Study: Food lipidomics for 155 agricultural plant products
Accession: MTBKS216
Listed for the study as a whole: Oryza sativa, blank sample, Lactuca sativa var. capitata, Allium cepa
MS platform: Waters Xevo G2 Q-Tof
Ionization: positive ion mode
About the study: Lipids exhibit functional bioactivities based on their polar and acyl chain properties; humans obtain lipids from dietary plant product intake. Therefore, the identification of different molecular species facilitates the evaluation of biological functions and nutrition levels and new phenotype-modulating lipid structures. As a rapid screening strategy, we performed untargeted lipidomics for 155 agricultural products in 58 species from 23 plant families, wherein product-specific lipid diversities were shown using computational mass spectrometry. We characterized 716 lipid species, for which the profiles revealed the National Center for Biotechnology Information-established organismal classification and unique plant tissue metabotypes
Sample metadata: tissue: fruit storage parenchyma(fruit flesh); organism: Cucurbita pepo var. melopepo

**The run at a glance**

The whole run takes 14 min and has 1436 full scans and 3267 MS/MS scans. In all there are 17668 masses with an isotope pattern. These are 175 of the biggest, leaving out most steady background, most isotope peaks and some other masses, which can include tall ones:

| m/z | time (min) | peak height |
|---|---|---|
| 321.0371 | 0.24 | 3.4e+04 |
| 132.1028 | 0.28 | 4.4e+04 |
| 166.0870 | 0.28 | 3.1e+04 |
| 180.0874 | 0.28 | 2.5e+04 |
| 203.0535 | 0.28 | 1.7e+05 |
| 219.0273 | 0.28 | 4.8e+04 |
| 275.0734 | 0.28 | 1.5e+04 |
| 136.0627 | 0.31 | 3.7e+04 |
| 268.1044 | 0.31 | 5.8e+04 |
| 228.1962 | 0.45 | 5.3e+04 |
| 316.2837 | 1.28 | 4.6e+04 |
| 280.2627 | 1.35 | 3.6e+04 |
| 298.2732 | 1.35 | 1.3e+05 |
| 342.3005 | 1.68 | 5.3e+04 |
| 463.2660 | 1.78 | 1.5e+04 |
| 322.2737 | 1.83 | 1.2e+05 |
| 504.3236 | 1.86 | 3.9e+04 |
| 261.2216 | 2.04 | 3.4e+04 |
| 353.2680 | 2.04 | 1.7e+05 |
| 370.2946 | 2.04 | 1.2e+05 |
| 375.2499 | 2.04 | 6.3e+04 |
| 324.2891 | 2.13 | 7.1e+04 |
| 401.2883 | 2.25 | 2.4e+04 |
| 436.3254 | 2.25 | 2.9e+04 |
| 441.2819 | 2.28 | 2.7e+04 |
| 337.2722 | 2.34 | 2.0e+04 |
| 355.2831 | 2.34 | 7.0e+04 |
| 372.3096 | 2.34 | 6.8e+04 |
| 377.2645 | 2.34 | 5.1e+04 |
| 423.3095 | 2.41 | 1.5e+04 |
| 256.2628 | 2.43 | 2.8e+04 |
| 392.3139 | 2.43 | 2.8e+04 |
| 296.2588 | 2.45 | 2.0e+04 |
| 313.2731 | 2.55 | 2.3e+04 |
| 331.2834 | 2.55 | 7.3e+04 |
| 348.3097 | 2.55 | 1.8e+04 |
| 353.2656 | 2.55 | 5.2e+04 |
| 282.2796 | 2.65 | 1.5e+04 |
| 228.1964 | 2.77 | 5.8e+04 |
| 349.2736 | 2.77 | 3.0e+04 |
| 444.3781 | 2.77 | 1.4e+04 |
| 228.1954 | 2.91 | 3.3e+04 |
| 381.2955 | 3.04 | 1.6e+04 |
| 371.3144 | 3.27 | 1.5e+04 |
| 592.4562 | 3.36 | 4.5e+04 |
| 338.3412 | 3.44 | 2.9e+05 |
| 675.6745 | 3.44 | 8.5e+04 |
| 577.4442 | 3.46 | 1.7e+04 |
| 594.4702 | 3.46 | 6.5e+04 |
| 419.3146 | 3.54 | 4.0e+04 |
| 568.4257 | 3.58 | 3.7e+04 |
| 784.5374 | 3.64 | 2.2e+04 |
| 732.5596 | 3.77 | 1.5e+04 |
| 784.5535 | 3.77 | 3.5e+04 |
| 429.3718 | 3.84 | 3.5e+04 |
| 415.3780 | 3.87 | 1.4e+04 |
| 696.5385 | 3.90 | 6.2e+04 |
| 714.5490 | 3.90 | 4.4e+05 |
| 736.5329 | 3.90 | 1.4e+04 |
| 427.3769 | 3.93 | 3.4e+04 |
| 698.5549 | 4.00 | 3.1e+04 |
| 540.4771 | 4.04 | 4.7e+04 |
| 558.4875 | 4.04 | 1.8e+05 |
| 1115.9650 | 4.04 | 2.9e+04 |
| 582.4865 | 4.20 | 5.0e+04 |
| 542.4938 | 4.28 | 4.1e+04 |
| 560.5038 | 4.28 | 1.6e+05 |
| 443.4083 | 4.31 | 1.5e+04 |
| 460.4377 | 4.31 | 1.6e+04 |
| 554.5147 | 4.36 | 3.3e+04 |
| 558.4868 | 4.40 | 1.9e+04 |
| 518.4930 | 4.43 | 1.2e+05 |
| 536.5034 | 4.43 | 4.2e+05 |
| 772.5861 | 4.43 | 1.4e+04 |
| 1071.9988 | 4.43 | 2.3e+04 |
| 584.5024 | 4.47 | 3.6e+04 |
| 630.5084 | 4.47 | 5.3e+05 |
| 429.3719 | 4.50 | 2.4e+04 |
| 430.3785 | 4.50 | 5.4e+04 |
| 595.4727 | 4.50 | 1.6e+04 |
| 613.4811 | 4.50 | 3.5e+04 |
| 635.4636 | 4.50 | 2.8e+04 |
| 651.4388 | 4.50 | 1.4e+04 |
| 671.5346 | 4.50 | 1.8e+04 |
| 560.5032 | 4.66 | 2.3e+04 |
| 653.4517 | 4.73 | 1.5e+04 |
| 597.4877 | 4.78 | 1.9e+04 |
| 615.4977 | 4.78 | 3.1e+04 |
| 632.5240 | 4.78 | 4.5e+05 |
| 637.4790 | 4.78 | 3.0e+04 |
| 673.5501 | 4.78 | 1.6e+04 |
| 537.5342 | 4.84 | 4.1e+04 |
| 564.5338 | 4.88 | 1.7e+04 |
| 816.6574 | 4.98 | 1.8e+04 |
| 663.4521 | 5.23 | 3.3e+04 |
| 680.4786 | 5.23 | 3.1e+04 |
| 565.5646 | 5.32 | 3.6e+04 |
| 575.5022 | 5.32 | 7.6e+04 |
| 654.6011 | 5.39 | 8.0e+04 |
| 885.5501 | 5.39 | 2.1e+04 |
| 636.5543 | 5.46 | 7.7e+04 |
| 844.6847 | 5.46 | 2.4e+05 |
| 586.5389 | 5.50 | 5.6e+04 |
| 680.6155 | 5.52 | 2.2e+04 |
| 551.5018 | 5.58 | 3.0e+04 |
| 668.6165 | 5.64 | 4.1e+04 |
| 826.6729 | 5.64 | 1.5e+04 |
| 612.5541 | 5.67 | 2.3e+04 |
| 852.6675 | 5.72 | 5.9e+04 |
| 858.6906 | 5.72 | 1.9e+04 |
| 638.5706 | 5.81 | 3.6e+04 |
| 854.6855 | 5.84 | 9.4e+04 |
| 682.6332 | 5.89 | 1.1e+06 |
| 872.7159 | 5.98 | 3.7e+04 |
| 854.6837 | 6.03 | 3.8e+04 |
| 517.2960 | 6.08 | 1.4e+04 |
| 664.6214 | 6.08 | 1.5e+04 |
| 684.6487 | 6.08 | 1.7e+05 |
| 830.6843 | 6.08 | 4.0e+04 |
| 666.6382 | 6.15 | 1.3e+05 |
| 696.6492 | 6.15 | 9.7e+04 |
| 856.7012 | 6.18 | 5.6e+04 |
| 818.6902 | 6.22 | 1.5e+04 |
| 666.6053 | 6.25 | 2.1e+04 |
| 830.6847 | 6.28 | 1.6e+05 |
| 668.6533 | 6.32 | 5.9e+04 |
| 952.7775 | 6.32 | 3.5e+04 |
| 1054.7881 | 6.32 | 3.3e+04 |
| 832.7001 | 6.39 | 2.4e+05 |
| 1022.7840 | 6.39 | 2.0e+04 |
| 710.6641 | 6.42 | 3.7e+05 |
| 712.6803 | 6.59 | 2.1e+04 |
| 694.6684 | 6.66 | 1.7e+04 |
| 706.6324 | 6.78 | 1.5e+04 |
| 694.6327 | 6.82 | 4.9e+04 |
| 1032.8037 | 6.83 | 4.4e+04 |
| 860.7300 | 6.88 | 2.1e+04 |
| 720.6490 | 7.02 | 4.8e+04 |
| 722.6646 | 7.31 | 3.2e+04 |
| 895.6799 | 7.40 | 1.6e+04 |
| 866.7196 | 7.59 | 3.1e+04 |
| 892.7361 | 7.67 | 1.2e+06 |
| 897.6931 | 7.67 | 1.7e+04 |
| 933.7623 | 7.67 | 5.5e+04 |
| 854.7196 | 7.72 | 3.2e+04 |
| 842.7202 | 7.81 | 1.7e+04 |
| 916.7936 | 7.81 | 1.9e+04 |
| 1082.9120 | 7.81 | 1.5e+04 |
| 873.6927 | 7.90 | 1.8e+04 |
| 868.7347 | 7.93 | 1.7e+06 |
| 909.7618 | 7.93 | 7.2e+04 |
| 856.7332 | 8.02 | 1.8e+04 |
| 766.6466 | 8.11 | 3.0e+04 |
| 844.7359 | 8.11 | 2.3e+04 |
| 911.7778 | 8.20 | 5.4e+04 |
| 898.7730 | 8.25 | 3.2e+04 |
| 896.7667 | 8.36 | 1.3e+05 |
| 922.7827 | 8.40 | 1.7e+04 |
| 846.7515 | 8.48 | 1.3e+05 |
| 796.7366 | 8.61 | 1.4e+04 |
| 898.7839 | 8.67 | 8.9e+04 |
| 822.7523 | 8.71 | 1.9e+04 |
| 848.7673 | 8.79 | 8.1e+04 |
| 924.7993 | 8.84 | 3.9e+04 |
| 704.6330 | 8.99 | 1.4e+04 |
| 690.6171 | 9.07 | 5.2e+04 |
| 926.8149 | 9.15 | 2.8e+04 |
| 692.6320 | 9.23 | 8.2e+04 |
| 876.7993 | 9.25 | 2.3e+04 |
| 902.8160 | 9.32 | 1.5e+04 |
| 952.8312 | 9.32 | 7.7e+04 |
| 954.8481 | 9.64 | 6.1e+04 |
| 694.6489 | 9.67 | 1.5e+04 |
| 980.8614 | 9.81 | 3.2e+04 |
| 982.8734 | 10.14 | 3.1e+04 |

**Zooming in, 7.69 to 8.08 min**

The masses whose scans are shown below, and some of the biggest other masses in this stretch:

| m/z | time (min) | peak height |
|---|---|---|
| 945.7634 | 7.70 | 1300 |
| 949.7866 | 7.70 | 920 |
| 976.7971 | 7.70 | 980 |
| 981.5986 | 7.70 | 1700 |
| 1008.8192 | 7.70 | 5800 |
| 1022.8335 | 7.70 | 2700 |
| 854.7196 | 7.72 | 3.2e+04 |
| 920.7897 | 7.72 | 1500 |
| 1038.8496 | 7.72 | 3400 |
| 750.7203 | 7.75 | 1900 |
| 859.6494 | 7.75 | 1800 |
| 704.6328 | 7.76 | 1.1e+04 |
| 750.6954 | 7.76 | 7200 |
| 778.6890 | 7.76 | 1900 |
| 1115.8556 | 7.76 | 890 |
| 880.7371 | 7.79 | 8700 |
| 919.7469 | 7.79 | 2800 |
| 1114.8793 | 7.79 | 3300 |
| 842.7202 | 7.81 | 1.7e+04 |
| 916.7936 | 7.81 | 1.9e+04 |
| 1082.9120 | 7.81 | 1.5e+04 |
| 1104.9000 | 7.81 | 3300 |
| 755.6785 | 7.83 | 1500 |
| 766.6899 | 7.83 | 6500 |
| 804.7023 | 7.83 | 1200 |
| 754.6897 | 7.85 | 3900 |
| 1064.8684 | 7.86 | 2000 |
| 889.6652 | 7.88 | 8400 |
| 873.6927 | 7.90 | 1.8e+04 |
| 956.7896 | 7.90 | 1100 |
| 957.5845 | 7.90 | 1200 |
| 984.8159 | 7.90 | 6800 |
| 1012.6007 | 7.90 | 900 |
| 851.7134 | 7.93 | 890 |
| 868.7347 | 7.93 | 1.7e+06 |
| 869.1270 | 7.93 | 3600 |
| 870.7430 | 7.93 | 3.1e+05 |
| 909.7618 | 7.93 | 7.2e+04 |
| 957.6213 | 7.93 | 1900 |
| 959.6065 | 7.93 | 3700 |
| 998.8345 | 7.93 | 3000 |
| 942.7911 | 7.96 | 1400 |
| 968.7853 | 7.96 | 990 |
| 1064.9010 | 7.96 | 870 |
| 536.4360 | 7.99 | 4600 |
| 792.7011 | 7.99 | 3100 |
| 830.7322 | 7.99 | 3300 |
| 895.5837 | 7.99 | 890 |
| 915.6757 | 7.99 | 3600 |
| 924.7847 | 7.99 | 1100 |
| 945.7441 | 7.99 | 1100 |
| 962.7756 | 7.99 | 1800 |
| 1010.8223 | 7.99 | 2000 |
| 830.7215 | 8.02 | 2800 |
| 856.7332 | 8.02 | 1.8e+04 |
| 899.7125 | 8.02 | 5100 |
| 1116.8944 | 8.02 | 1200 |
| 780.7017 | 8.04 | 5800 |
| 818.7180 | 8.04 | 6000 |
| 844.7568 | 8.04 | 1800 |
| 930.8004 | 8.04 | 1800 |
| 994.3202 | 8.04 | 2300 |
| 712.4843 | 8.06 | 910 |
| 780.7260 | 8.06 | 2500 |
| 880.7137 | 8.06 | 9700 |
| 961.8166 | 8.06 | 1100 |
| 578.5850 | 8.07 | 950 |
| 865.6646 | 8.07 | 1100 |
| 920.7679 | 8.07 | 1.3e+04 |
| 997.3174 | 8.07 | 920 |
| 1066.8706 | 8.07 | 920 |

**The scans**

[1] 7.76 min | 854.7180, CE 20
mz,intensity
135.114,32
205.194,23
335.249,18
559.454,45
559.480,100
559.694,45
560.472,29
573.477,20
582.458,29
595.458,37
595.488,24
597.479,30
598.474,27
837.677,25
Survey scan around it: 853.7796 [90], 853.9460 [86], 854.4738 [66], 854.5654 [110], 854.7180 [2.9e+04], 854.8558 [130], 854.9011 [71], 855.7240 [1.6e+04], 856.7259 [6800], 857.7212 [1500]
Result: Tentative composition C54H96NO6+. Estimated probability 0.82.
Annotated peaks: 205.194: C15H25+; 560.472: C35H62NO4+; 595.488: C36H67O6+

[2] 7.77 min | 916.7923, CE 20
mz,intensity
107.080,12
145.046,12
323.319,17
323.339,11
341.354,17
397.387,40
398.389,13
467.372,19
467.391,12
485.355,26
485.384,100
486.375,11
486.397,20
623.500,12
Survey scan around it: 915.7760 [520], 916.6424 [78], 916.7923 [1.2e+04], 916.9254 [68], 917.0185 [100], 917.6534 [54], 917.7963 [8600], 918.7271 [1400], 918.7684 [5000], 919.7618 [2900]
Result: Tentative composition C57H106NO7+. Estimated probability 0.83.
Annotated peaks: 397.387: C29H49+; 467.372: C28H51O5+; 467.391: C32H51O2+; 485.384: C28H53O6+; 486.397: C31H52NO3+

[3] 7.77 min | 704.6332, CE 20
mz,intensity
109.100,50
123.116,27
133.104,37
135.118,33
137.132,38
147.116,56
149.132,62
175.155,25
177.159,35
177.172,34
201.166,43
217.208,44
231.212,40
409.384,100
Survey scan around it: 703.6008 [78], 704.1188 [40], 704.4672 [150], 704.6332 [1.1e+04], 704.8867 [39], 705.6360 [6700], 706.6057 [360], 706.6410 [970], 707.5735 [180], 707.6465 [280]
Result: C48H82NO2+; most likely C48H78O2 as [M+NH4]+. No structure assigned. Estimated probability 0.81.
Candidates for C48H78O2 [M+NH4]+, with the chance of each: CCCCCC=CCC=CCC=CCCCCCCC(=O)OC1CCC2(C)C(=CCC3C2CCC2(C)C(C(C)C=CC(C)C(C)C)CCC32)C1, p=21%; CCC=CCC=CCC=CCC=CCCCCCC(=O)OC1CCC2(C)C(=CCC3C2CCC2(C)C(C(C)CCC(CC)C(C)C)CCC32)C1, p=7%; CCC=CCC=CCC=CCCCCCCCCC(=O)OC1CCC2(C)C(=CCC3C2CCC2(C)C(C(C)C=CC(CC)C(C)C)CCC32)C1, p=3%; not listed, p=69%
Annotated peaks: 109.100: C8H13+; 123.116: C9H15+; 135.118: C10H15+; 137.132: C10H17+; 147.116: C11H15+; 149.132: C11H17+; 201.166: C15H21+; 231.212: C17H27+; 409.384: C30H49+

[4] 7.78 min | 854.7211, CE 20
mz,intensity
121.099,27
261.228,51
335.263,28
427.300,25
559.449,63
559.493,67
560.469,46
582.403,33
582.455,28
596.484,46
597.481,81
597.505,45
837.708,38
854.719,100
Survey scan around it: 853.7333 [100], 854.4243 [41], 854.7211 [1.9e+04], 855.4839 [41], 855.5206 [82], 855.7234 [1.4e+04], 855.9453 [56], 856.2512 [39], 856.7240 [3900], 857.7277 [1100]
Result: Tentative composition C54H96NO6+. Estimated probability 0.82.
Annotated peaks: 427.300: C31H39O+; 559.493: C33H67O6+; 560.469: C35H62NO4+; 582.455: C37H60NO4+; 596.484: C35H66NO6+; 597.505: C36H69O6+; 854.719: C54H96NO6+ precursor

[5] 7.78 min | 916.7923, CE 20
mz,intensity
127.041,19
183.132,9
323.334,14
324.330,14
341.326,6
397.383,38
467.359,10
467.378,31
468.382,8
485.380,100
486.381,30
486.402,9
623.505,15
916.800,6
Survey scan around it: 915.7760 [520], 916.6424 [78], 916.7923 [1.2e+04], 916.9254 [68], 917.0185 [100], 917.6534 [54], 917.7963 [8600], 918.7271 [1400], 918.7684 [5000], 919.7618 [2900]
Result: Tentative composition C57H106NO7+. A better scan would help confirm this. Estimated probability 0.73.
Annotated peaks: 323.334: C22H43O+; 397.383: C29H49+; 916.800: C57H106NO7+ precursor

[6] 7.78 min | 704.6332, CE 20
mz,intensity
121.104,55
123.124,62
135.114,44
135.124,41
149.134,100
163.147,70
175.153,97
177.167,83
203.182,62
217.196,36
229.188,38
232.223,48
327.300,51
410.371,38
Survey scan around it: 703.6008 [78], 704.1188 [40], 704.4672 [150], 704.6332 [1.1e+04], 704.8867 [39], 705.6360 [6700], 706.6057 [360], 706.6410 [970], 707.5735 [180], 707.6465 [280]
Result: Tentative composition C48H82NO2+. A better scan would help confirm this. Some main peaks are unassigned, so the spectrum may be mixed.

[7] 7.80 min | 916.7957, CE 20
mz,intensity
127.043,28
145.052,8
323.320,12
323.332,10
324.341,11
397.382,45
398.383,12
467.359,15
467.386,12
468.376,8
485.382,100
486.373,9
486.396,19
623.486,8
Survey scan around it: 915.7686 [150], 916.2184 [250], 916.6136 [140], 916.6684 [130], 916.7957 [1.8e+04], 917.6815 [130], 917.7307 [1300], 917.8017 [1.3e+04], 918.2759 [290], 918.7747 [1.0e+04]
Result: Tentative composition C57H106NO7+. A better scan would help confirm this. Estimated probability 0.73.
Annotated peaks: 323.332: C22H43O+; 397.382: C29H49+; 467.386: C32H51O2+; 486.373: C34H48NO+; 486.396: C31H52NO3+; 623.486: C37H67O7+

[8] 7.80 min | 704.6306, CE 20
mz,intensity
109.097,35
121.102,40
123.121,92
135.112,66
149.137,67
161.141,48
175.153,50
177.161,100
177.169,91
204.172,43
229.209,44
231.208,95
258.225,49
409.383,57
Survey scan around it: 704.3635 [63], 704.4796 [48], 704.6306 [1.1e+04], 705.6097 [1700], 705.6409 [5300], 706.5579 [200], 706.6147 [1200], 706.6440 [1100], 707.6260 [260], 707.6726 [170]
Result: Tentative composition C48H82NO2+. Some main peaks are unassigned, so the spectrum may be mixed.

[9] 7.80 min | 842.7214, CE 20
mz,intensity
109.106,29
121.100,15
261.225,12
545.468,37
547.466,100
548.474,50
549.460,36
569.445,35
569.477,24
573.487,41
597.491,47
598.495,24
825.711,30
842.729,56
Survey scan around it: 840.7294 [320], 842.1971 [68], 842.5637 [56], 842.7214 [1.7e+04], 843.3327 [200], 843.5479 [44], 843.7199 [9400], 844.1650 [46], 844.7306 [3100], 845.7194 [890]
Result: Composition C53H96NO6+; not identified further.

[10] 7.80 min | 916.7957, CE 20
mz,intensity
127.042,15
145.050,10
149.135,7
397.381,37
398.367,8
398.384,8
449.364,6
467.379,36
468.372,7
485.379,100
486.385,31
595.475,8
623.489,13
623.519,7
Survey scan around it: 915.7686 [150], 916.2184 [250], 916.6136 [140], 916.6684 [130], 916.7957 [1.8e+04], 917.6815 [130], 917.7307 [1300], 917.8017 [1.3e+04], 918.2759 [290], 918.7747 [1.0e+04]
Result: Tentative composition C57H106NO7+. Estimated probability 0.63.
Annotated peaks: 145.050: C6H9O4+; 397.381: C29H49+; 398.367: C24H48NO3+; 449.364: C28H49O4+; 468.372: C27H50NO5+; 623.489: C37H67O7+; 623.519: C38H71O6+

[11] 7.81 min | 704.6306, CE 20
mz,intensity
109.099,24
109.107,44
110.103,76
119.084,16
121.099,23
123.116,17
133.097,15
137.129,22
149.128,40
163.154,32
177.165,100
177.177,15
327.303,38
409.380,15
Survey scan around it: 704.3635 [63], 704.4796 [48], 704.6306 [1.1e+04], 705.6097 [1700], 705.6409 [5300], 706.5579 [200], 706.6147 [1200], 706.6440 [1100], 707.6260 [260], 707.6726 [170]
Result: Tentative composition C48H82NO2+. Some main peaks are unassigned, so the spectrum may be mixed.

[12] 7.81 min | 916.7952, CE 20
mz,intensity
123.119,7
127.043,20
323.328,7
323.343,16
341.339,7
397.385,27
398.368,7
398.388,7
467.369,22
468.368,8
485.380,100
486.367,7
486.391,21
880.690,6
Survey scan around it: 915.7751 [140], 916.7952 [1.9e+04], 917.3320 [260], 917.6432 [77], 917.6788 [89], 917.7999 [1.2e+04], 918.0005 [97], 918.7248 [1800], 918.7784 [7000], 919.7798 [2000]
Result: [M+NH4]+ of C57H102O7; probably CCCCCCCCCCCCCCCCCCCCCC(=O)OCC1OC(OC2CCC3(C)C(=CCC4C3CCC3(C)C(C(C)CCC(CC)C(C)C)CCC43)C2)C(O)C(O)C1O or a near isomer. Estimated probability 0.75.
Candidates for C57H102O7 [M+NH4]+, with the chance of each: CCCCCCCCCCCCCCCCCCCCCC(=O)OCC1OC(OC2CCC3(C)C(=CCC4C3CCC3(C)C(C(C)CCC(CC)C(C)C)CCC43)C2)C(O)C(O)C1O, p=32%; CCCCCCCCCCCCCCCCCCCCCC(=O)OC1C(CO)OC(OC2CCC3(C)C(=CCC4C3CCC3(C)C(C(C)CCC(CC)C(C)C)CCC43)C2)C(O)C1O, p=13%; CCCCCCCCCCCCCCCCCCCCCCC(=O)OCC1OC(OC2CCC3(C)C(=CCC4C3CCC3(C)C(C(C)CCC(C)C(C)C)CCC43)C2)C(O)C(O)C1O, p=5%; not listed, p=50%
Annotated peaks: 323.328: C22H43O+; 341.339: C22H45O2+; 397.385: C29H49+; 468.368: C27H50NO5+

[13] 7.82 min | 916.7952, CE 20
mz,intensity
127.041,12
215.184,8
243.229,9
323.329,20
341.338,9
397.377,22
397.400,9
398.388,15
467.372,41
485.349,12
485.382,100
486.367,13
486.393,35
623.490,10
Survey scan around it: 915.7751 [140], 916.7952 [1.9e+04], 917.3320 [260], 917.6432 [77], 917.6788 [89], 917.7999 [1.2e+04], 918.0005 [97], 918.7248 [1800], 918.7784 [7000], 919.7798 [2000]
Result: Tentative composition C57H106NO7+. Estimated probability 0.58.
Annotated peaks: 323.329: C22H43O+; 341.338: C22H45O2+; 397.400: C26H53O2+; 467.372: C28H51O5+; 485.349: C27H49O7+; 486.393: C31H52NO3+; 623.490: C37H67O7+

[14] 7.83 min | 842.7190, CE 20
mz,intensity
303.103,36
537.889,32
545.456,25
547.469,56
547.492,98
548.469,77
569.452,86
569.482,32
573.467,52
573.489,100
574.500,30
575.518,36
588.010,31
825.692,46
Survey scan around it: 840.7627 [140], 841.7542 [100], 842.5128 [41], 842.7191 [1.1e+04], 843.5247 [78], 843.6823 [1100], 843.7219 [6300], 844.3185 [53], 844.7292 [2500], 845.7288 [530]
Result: Tentative composition C53H96NO6+. Estimated probability 0.88.
Annotated peaks: 545.456: C35H61O4+; 547.469: C35H63O4+; 547.492: C32H67O6+; 548.469: C34H62NO4+; 569.452: C37H61O4+; 569.482: C34H65O6+; 573.489: C37H65O4+; 574.500: C33H68NO6+; 825.692: C53H93O6+ (loss of NH3)

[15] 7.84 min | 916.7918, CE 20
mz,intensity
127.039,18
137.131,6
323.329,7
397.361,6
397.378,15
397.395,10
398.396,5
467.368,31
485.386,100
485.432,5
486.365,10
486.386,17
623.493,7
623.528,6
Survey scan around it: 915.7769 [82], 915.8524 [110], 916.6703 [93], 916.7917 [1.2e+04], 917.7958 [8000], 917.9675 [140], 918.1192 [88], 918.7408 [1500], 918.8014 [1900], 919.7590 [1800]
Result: C57H106NO7+; most likely C57H102O7 as [M+NH4]+. No structure assigned. Estimated probability 0.75.
Candidates for C57H102O7 [M+NH4]+, with the chance of each: CCCCCCCCCCCCCCCCCCCCCC(=O)OC1C(CO)OC(OC2CCC3(C)C(=CCC4C3CCC3(C)C(C(C)CCC(CC)C(C)C)CCC43)C2)C(O)C1O, p=16%; CCCCCCCCCCCCCCCCCCCCCC(=O)OCC1OC(OC2CCC3(C)C(=CCC4C3CCC3(C)C(C(C)CCC(CC)C(C)C)CCC43)C2)C(O)C(O)C1O, p=8%; not listed, p=76%
Annotated peaks: 127.039: C6H7O3+; 137.131: C10H17+; 323.329: C22H43O+; 398.396: C25H52NO2+; 467.368: C35H47+; 485.386: C28H53O6+; 485.432: C33H57O2+; 623.493: C37H67O7+; 623.528: C38H71O6+

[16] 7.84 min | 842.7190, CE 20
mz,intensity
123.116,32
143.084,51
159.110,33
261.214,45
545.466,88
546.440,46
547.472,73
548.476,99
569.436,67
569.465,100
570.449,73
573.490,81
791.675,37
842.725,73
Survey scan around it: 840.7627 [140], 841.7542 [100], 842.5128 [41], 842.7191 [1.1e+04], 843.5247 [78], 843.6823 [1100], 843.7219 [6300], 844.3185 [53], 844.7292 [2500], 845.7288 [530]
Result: Tentative composition C53H96NO6+. Estimated probability 0.82. Likely class: Glycerolipids.
Annotated peaks: 123.116: C9H15+; 143.084: C11H11+; 547.472: C35H63O4+; 570.449: C36H60NO4+; 573.490: C37H65O4+; 842.725: C53H96NO6+ precursor

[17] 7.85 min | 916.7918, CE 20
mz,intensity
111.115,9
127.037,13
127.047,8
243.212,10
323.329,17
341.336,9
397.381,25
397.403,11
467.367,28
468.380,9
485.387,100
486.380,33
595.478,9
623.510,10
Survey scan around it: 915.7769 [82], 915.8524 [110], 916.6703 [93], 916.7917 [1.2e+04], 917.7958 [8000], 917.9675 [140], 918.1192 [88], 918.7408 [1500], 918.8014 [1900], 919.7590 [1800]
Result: Tentative composition C57H106NO7+. Estimated probability 0.65.
Annotated peaks: 111.115: C8H15+; 243.212: C18H27+; 323.329: C22H43O+; 397.381: C29H49+; 397.403: C26H53O2+; 467.367: C35H47+; 486.380: C27H52NO6+

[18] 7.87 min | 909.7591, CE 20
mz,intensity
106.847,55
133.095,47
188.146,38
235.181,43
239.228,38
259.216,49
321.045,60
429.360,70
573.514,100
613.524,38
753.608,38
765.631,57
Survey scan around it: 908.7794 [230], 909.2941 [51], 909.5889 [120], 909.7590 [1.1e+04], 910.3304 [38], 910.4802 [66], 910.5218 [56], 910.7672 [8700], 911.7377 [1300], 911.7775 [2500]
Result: Tentative composition C57H101N2O6+. This ion alone may not settle the call. Estimated probability 0.90.
Annotated peaks: 235.181: C14H23N2O+; 259.216: C17H27N2+; 613.524: C40H69O4+

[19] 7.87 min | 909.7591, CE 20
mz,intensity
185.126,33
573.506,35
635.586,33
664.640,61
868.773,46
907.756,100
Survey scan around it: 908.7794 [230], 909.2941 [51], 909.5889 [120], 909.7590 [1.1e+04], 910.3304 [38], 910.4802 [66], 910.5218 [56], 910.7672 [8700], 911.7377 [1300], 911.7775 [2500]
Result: Tentative composition C57H101N2O6+. This ion alone may not settle the call.

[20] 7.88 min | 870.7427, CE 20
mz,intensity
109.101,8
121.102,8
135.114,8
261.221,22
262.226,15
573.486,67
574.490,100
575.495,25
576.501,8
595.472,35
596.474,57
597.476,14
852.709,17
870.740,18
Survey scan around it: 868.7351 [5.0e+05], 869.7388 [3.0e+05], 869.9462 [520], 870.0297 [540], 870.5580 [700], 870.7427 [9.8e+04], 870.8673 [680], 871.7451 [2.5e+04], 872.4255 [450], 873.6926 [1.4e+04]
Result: Tentative composition C55H98NO6+.

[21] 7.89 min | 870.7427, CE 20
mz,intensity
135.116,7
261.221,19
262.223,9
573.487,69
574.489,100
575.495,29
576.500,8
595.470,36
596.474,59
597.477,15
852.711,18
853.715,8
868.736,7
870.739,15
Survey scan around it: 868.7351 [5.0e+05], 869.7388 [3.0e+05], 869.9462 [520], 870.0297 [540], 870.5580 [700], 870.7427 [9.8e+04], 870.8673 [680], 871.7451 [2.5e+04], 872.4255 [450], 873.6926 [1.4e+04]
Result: Composition C55H98NO6+; not identified further. What was isolated is the M+2 isotope of that ion.

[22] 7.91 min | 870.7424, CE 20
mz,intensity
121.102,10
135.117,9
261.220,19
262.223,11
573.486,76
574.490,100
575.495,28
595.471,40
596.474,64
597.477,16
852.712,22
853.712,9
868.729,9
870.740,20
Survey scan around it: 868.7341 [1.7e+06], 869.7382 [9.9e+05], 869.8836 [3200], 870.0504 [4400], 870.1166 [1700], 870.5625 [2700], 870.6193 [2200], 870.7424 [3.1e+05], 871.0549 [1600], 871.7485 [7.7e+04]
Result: Composition C55H98NO6+; not identified further. What was isolated is the M+2 isotope of that ion. Estimated probability 0.93.

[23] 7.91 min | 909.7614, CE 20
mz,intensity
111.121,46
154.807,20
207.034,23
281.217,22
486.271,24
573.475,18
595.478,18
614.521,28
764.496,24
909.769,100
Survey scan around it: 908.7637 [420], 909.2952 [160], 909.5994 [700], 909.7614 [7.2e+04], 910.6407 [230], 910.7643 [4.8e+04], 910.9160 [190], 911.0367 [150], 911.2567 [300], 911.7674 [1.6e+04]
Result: Composition C57H101N2O6+; not identified further. This ion alone may not settle the call.

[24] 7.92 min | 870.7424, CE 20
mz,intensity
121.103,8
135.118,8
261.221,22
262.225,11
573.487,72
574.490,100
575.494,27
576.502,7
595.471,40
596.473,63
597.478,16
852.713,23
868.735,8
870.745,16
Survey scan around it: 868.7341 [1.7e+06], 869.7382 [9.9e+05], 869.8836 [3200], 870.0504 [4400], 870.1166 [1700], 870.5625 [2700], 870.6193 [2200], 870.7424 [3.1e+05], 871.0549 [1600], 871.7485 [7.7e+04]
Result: Composition C55H98NO6+; not identified further. Estimated probability 0.93. Likely class: Glycerolipids. What was isolated is the M+2 isotope of that ion.

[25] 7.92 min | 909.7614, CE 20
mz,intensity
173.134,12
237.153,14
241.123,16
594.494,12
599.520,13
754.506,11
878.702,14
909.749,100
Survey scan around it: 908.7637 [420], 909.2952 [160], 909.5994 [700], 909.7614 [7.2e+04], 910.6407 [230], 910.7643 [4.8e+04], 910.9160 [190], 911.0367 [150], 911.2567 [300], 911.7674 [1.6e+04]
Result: Tentative composition C57H101N2O6+. This ion alone may not settle the call. Estimated probability 0.84.
Annotated peaks: 173.134: C13H17+; 241.123: C16H17O2+; 594.494: C39H64NO3+

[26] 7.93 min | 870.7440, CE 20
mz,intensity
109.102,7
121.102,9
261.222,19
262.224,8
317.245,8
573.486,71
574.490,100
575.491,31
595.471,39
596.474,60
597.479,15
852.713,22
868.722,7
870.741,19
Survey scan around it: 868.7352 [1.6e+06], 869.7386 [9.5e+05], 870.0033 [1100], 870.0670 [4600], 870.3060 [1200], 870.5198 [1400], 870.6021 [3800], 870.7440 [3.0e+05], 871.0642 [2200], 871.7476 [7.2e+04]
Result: Composition C55H98NO6+; not identified further. What was isolated is the M+2 isotope of that ion. Estimated probability 0.91.

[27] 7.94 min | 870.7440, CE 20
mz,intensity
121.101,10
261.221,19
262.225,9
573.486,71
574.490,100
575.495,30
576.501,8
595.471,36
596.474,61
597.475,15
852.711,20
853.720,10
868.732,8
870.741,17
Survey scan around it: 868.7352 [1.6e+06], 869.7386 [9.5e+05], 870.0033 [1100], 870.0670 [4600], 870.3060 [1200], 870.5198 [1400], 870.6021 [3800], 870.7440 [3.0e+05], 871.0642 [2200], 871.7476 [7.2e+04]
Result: Composition C55H98NO6+; not identified further. What was isolated is the M+2 isotope of that ion. Estimated probability 0.93.

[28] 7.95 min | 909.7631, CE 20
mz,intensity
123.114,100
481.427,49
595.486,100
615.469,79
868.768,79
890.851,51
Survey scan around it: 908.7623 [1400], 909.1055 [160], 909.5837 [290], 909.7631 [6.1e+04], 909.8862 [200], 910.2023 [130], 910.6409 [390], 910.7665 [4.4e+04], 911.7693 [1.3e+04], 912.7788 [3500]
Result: Tentative composition C57H101N2O6+. This ion alone may not settle the call. Estimated probability 0.90.
Annotated peaks: 481.427: C30H57O4+; 595.486: C38H63N2O3+; 615.469: C37H63N2O5+

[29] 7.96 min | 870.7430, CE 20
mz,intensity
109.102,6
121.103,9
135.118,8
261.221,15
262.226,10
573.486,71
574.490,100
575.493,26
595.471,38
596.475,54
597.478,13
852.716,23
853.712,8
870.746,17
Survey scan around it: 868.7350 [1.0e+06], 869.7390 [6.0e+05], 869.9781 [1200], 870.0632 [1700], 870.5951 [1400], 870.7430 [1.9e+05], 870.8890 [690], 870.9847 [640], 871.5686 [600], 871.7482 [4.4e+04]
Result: Tentative composition C55H98NO6+.

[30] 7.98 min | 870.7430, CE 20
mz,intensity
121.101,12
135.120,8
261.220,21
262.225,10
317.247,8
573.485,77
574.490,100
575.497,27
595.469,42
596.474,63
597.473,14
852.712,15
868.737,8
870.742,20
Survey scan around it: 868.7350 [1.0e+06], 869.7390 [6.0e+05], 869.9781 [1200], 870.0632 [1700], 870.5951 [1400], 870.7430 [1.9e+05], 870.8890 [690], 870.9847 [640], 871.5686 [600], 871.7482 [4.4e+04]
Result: Tentative composition C55H98NO6+.

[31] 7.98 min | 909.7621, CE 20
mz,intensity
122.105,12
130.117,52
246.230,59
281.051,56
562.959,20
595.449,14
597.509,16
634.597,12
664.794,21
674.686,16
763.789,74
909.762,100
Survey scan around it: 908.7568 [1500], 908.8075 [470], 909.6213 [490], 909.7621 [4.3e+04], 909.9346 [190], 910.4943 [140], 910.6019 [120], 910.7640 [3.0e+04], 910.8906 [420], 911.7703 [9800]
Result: Tentative composition C57H101N2O6+. This ion alone may not settle the call. Estimated probability 0.82.
Annotated peaks: 595.449: C37H59N2O4+; 597.509: C36H69O6+; 634.597: C44H76NO+; 674.686: C45H88NO2+; 909.762: C57H101N2O6+ precursor

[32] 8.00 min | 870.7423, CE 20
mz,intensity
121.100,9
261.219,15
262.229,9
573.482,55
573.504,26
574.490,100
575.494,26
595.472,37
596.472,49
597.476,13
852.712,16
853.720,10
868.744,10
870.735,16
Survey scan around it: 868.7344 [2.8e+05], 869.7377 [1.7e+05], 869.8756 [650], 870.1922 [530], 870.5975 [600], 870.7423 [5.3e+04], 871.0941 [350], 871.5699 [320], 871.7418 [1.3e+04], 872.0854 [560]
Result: Composition C55H98NO6+; not identified further. What was isolated is the M+2 isotope of that ion. Estimated probability 0.91.

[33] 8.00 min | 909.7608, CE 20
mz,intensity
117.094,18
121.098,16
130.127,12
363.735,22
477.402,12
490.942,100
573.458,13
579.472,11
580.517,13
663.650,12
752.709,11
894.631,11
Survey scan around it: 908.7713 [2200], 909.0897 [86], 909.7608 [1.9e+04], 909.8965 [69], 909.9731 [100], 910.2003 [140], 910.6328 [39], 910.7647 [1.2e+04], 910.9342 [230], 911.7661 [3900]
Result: Composition C57H101N2O6+; not identified further. This ion alone may not settle the call.

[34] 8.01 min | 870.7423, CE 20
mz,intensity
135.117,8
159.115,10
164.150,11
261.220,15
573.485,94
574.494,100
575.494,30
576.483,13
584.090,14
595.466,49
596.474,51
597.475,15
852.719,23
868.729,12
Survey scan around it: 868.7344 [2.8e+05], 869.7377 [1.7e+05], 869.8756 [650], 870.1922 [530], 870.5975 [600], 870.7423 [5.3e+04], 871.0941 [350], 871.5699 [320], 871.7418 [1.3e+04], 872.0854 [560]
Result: C55H100NO6+; most likely C55H96O6 as [M+NH4]+. No structure assigned. A better scan would help confirm this. Estimated probability 0.89.
Annotated peaks: 135.117: C10H15+; 261.220: C18H29O+; 573.485: C37H65O4+

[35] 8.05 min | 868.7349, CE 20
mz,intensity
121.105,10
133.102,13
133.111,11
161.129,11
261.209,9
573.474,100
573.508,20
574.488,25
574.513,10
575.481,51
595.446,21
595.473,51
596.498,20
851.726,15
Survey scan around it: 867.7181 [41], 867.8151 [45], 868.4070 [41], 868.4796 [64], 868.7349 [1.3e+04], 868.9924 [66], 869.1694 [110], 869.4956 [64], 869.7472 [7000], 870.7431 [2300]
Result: Tentative composition C55H98NO6+. Estimated probability 0.86.
Annotated peaks: 133.102: C10H13+; 573.508: C34H69O6+; 574.488: C36H64NO4+; 595.473: C39H63O4+; 596.498: C39H66NO3+

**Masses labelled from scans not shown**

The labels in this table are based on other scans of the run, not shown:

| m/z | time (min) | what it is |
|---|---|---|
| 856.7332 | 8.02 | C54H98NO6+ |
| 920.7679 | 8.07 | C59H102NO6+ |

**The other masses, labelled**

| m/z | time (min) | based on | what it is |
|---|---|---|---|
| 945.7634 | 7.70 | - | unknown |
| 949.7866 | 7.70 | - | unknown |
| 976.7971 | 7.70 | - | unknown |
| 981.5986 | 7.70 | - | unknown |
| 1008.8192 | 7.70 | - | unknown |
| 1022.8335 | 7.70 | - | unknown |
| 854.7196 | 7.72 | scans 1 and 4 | tentatively C54H96NO6+ |
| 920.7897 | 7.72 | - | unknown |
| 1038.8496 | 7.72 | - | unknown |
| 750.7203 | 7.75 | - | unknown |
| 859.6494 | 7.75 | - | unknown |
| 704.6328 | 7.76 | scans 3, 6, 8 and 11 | probably C48H78O2 [M+NH4]+ |
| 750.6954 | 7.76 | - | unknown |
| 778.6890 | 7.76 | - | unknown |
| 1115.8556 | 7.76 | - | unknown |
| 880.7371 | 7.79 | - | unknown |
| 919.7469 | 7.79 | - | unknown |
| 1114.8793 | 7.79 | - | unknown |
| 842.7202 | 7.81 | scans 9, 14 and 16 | probably C53H96NO6+ |
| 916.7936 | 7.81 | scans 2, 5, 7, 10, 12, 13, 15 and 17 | likely CCCCCCCCCCCCCCCCCCCCCC(=O)OCC1OC(OC2CCC3(C)C(=CCC4C3CCC3(C)C(C(C)CCC(CC)C(C)C)CCC43)C2)C(O)C(O)C1O or an isomer, C57H102O7 [M+NH4]+ |
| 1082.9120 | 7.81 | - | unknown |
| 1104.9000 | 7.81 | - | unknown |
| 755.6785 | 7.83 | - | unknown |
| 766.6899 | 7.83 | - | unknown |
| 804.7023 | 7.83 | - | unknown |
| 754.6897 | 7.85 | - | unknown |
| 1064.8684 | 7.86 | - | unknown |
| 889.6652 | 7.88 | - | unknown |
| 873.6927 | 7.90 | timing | probably [M+Na]+ of the molecule that gives 868.7347 (tentatively C55H94O6) |
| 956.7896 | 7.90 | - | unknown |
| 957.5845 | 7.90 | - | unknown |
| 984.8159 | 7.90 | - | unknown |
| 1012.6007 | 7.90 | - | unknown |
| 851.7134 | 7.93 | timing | probably [M+H]+ of the molecule that gives 868.7347 (tentatively C55H94O6) |
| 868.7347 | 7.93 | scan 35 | tentatively C55H98NO6+, which with 851.7134 and 873.6927 fits [M+NH4]+ of C55H94O6 |
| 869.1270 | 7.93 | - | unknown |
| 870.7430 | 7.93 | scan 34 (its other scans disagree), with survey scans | probably an isotope peak of 868.7347, and not the ion that its scan alone suggests |
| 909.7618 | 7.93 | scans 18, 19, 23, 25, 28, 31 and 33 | tentatively C57H101N2O6+ |
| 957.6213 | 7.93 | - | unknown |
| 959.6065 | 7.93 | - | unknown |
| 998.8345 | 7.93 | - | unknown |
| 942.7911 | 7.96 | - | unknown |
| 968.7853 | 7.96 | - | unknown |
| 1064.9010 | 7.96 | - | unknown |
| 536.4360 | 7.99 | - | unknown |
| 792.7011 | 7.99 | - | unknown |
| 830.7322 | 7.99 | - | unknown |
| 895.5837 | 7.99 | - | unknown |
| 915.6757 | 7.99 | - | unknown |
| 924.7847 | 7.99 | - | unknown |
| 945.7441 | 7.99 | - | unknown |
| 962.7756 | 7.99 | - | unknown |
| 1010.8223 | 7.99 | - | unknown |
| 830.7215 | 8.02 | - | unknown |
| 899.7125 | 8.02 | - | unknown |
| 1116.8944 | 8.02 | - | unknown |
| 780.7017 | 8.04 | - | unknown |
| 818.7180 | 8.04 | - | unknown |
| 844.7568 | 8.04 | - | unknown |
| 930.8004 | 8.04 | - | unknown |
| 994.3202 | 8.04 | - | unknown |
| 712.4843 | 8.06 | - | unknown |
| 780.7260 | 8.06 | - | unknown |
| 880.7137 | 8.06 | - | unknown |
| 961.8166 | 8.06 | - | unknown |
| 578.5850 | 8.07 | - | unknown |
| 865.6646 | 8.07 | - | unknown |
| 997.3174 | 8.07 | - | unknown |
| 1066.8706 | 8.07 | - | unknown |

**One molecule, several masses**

- At 7.93 min, 3 masses probably come from one molecule, C55H94O6: 868.7347 [M+NH4]+, 851.7134 [M+H]+ and 873.6927 [M+Na]+.